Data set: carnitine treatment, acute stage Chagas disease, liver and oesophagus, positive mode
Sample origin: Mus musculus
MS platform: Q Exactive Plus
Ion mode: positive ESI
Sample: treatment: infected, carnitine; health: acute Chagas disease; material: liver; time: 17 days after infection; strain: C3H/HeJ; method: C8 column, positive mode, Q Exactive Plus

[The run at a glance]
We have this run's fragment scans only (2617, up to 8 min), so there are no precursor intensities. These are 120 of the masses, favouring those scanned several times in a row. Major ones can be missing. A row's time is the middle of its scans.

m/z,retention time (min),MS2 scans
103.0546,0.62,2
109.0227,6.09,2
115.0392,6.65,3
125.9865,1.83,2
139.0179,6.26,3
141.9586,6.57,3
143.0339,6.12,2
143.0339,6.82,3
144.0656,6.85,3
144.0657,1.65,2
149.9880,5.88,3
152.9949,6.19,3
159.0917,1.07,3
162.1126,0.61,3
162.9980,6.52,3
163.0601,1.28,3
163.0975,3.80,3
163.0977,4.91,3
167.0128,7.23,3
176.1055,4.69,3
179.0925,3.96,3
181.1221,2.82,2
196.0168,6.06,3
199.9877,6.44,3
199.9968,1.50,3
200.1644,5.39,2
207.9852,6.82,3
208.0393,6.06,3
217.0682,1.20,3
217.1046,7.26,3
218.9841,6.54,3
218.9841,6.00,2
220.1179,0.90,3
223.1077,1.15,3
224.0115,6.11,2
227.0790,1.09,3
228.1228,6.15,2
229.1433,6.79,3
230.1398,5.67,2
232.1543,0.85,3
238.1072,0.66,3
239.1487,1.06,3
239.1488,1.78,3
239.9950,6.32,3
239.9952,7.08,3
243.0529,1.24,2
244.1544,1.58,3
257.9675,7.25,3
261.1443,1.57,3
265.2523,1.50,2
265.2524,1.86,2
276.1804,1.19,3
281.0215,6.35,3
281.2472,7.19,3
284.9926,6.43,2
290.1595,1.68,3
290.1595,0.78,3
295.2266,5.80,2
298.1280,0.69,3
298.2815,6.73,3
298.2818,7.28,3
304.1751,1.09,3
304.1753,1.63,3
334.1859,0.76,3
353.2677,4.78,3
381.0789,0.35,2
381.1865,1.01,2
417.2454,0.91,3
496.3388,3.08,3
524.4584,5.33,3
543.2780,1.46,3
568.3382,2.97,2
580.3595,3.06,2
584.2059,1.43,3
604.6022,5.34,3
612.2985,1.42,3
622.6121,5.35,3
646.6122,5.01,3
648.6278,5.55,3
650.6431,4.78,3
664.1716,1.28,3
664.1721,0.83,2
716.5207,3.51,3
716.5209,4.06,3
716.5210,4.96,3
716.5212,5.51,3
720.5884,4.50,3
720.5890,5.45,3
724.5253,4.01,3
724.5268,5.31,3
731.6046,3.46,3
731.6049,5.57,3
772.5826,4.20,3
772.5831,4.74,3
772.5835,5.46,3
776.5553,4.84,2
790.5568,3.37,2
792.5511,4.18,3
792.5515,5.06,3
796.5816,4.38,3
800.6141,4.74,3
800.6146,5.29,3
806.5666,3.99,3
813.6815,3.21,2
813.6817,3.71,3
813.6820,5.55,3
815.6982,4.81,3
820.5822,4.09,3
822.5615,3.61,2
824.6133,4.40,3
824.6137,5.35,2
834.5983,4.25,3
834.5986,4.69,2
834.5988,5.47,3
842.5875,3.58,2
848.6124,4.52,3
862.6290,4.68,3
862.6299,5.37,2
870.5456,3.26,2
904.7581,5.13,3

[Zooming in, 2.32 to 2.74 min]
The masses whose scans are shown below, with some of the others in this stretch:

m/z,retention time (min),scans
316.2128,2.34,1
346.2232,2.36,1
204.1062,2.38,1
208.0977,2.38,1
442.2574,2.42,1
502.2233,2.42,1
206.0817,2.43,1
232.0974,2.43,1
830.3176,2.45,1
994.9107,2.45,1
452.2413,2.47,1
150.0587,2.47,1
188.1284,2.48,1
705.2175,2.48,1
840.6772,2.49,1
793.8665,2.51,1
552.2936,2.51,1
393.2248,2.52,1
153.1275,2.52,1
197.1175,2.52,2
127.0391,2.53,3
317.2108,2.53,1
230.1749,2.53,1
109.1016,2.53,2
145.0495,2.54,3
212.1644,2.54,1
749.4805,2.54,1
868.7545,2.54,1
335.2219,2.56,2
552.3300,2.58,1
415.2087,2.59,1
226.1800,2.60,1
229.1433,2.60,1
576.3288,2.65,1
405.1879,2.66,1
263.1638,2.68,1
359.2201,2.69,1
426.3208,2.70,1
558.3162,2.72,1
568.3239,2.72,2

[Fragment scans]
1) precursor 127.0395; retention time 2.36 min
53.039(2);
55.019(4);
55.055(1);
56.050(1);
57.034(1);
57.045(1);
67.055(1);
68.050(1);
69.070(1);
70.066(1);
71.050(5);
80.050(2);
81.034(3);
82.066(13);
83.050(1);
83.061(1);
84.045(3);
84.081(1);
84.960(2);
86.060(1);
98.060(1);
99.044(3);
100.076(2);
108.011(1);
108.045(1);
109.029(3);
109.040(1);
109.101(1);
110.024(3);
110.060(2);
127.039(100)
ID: Tentative composition C6H7O3+.

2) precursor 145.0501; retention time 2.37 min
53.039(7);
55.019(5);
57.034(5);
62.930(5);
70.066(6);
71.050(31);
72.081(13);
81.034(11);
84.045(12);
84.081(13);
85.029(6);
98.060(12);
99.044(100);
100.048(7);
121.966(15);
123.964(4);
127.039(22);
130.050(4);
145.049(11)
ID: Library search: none. Formula: undetermined. Mass differences fit H2O to 127.039, CH2O2 to 99.044, CH2O2 + H2O to 81.034, C2H2O3 to 71.050. Small ions: 99.044 C5H7O2+, 85.029 C4H5O2+, 84.045 C4H6NO+, 81.034 C5H5O+, 71.050 C4H7O+, 53.039 C4H5+.

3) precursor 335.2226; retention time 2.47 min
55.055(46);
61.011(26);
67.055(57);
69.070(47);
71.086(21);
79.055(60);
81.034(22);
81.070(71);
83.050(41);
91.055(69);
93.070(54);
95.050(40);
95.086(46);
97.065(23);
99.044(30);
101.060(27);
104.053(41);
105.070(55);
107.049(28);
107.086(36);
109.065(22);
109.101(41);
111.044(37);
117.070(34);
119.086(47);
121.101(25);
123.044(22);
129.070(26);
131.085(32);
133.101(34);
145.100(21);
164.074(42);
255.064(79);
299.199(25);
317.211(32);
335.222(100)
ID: Tentative composition C20H31O4+. (p = 0.87).
Fragment ions: 55.055 = C4H7+ | 67.055 = C5H7+ | 69.070 = C5H9+ | 71.086 = C5H11+ | 79.055 = C6H7+ | 81.034 = C5H5O+ | 81.070 = C6H9+ | 83.050 = C5H7O+ | 91.055 = C7H7+ | 93.070 = C7H9+ | 95.050 = C6H7O+ | 95.086 = C7H11+ | 97.065 = C6H9O+ | 99.044 = C5H7O2+ | 101.060 = C5H9O2+ | 105.070 = C8H9+ | 107.049 = C7H7O+ | 107.086 = C8H11+ | 109.065 = C7H9O+ | 109.101 = C8H13+ | 111.044 = C6H7O2+ | 117.070 = C9H9+ | 119.086 = C9H11+ | 121.101 = C9H13+ | 123.044 = C7H7O2+ | 129.070 = C10H9+ | 131.085 = C10H11+ | 133.101 = C10H13+ | 145.100 = C11H13+ loss of C9H18O4 | 317.211 = C20H29O3+ loss of H2O | 335.222 = C20H31O4+ (precursor)

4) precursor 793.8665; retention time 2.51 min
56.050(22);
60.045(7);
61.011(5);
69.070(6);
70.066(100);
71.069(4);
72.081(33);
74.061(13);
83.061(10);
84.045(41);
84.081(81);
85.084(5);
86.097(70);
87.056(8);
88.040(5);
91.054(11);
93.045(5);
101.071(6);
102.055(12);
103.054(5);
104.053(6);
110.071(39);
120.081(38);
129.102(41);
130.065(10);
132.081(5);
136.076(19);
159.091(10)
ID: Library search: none. Formula: undetermined. Small ions: 159.091 C10H11N2+, 130.065 C9H8N+, 120.081 C8H10N+, 110.071 C5H8N3+, 103.054 C8H7+, 102.055 C4H8NO2+, 101.071 C4H9N2O+, 93.045 C5H5N2+, 91.054 C7H7+, 87.056 C3H7N2O+, 86.097 C5H12N+, 84.081 C5H10N+, 84.045 C4H6NO+, 83.061 C4H7N2+, 74.061 C3H8NO+, 72.081 C4H10N+, 70.066 C4H8N+, 69.070 C5H9+, 60.045 C2H6NO+, 56.050 C3H6N+.

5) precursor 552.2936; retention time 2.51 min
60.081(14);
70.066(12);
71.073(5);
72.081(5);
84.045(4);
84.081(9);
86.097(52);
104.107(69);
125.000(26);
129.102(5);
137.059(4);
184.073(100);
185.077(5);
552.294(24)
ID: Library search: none. Formula: undetermined. Small ions: 104.107 C5H14NO+, 86.097 C5H12N+, 84.081 C5H10N+, 72.081 C4H10N+, 70.066 C4H8N+, 60.081 C3H10N+.

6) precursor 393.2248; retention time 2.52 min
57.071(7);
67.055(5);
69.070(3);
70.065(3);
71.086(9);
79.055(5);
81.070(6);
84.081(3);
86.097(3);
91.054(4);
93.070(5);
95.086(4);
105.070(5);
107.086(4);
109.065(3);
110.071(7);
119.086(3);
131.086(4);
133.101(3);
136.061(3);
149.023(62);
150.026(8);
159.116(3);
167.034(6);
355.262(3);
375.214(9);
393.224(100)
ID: Tentative composition C20H34NaO6+. (p = 0.50).
Fragment ions: 57.071 = C4H9+ | 67.055 = C5H7+ | 69.070 = C5H9+ | 71.086 = C5H11+ | 79.055 = C6H7+ | 81.070 = C6H9+ | 91.054 = C7H7+ | 93.070 = C7H9+ | 95.086 = C7H11+ | 105.070 = C8H9+ | 107.086 = C8H11+ | 109.065 = C7H9O+ | 119.086 = C9H11+ | 131.086 = C10H11+ | 133.101 = C10H13+ | 149.023 = C8H5O3+ | 159.116 = C12H15+ | 167.034 = C8H7O4+ | 375.214 = C20H32NaO5+ loss of H2O | 393.224 = C20H34NaO6+ (precursor)

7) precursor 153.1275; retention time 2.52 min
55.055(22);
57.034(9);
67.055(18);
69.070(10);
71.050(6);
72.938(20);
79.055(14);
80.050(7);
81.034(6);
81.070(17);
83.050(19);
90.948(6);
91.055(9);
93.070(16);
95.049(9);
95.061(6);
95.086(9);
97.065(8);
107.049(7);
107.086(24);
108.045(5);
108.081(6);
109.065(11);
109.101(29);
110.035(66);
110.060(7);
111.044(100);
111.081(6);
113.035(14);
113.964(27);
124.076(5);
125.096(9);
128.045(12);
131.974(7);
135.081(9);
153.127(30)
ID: C10H17O+; most likely C10H16O as [M+H]+. No structure assigned.

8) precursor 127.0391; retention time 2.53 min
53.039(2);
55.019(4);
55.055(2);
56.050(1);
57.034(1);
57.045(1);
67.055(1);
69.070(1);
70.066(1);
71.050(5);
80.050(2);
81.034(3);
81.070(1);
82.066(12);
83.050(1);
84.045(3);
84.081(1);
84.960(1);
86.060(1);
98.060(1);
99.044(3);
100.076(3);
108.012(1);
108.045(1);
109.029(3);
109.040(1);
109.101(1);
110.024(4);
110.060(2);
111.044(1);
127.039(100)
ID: Tentative composition C6H7O3+.

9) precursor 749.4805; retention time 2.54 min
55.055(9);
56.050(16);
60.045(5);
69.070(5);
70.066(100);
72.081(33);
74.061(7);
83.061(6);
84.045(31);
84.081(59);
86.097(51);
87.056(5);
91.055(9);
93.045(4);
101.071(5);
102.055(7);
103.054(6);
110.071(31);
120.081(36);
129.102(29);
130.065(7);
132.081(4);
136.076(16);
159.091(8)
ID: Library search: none. Formula: undetermined. Small ions: 159.091 C10H11N2+, 130.065 C9H8N+, 120.081 C8H10N+, 110.071 C5H8N3+, 103.054 C8H7+, 102.055 C4H8NO2+, 101.071 C4H9N2O+, 91.055 C7H7+, 86.097 C5H12N+, 84.081 C5H10N+, 84.045 C4H6NO+, 83.061 C4H7N2+, 74.061 C3H8NO+, 72.081 C4H10N+, 70.066 C4H8N+, 60.045 C2H6NO+, 56.050 C3H6N+, 55.055 C4H7+.

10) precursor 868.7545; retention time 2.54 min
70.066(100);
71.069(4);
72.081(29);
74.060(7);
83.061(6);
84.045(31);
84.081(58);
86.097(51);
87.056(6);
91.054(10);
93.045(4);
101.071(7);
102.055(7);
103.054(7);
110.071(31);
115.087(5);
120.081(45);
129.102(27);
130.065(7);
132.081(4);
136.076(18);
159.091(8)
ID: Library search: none. Formula: undetermined. Small ions: 159.091 C10H11N2+, 130.065 C9H8N+, 120.081 C8H10N+, 110.071 C5H8N3+, 103.054 C8H7+, 102.055 C4H8NO2+, 101.071 C4H9N2O+, 91.054 C7H7+, 87.056 C3H7N2O+, 86.097 C5H12N+, 84.081 C5H10N+, 84.045 C4H6NO+, 83.061 C4H7N2+, 74.060 C3H8NO+, 72.081 C4H10N+, 70.066 C4H8N+.

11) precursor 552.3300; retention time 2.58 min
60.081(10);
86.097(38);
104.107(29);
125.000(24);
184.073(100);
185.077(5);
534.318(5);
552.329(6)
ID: Tentatively the lipid LPC 18:2;O2 (C26H50NO9P, [M+H]+). (p = 0.90).
Fragment ions: 60.081 = C3H10N+ | 86.097 = C5H12N+ | 104.107 = C5H14NO+ | 125.000 = C2H6O4P+ | 184.073 = C5H15NO4P+ | 534.318 = C26H49NO8P+ loss of H2O | 552.329 = C26H51NO9P+ (precursor)

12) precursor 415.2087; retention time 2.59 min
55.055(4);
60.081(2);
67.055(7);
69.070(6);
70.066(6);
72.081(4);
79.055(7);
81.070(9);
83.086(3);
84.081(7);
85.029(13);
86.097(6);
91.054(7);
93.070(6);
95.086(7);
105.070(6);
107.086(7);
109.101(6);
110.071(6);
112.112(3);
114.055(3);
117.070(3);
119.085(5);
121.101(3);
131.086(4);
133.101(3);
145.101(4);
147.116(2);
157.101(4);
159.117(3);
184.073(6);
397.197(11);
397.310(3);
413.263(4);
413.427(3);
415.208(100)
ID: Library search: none. Formula candidates: C20H27N6O4+ 0.40. Small ions: 159.117 C12H15+, 157.101 C12H13+, 147.116 C11H15+, 145.101 C11H13+, 133.101 C10H13+, 131.086 C10H11+, 121.101 C9H13+, 119.085 C9H11+, 117.070 C9H9+, 114.055 C5H8NO2+, 112.112 C7H14N+, 110.071 C5H8N3+, 109.101 C8H13+, 107.086 C8H11+, 105.070 C8H9+, 95.086 C7H11+, 93.070 C7H9+, 91.054 C7H7+, 86.097 C5H12N+, 85.029 C4H5O2+, 84.081 C5H10N+, 83.086 C6H11+, 81.070 C6H9+, 79.055 C6H7+, 72.081 C4H10N+, 70.066 C4H8N+, 69.070 C5H9+, 67.055 C5H7+, 60.081 C3H10N+, 55.055 C4H7+.

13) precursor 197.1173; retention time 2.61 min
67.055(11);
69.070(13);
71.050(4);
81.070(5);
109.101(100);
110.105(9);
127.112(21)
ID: The ion is C11H17O3+. (p = 0.98).
Fragment ions: 67.055 = C5H7+ loss of C6H10O3 | 69.070 = C5H9+ loss of C6H8O3 | 71.050 = C4H7O+ loss of C7H10O2 | 81.070 = C6H9+ loss of C5H8O3 | 109.101 = C8H13+ loss of C3H4O3 | 127.112 = C8H15O+ loss of C3H2O2

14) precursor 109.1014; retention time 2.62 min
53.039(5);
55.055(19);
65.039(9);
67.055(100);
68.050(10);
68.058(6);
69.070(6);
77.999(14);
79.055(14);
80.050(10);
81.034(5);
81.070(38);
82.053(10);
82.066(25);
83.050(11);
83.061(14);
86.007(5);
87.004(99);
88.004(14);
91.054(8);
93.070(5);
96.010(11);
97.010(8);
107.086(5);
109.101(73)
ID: Tentative composition C8H13+. A better scan would help confirm this.

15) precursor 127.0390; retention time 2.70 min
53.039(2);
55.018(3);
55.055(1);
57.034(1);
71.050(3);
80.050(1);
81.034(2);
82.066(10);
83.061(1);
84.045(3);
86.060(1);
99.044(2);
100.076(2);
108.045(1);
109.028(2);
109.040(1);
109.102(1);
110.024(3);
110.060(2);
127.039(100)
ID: Tentative composition C6H7O3+.

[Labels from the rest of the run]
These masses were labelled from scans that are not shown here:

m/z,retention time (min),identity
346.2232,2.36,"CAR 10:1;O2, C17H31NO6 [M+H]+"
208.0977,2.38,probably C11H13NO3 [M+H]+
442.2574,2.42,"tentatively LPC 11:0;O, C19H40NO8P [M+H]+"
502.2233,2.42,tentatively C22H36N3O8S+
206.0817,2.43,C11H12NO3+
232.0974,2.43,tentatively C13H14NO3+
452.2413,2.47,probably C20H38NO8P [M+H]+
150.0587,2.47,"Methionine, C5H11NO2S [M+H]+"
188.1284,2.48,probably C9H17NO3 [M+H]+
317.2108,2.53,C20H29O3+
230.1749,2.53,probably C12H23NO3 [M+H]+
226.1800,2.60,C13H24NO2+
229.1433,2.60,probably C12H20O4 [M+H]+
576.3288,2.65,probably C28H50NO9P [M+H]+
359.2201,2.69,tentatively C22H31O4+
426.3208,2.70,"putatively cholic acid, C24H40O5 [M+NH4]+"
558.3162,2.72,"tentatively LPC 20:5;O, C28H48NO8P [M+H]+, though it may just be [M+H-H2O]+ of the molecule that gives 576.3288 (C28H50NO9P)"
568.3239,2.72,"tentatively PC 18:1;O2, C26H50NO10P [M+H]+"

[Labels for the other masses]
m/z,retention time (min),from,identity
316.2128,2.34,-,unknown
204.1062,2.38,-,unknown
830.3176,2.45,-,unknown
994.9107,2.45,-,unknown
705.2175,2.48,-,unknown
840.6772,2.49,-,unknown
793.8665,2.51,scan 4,unknown
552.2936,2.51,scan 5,unknown
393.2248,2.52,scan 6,tentatively C20H34NaO6+
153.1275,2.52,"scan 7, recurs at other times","probably C10H16O [M+H]+ (perhaps background, or a peak's tail)"
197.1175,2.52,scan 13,C11H17O3+
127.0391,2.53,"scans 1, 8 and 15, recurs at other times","tentatively C6H7O3+ (perhaps background, or a peak's tail)"
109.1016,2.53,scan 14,tentatively C8H13+
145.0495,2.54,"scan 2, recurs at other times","unknown (perhaps background, or a peak's tail)"
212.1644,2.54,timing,probably [M+H-H2O]+ of the molecule that gives 230.1749 (C12H23NO3)
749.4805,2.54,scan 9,unknown
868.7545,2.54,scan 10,unknown
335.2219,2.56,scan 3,tentatively C20H31O4+
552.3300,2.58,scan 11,"tentatively LPC 18:2;O2, C26H50NO9P [M+H]+"
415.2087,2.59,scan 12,unknown
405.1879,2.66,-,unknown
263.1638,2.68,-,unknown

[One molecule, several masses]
- At 2.53 min, 2 masses probably come from one molecule, C12H23NO3: 230.1749 [M+H]+ and 212.1644 [M+H-H2O]+.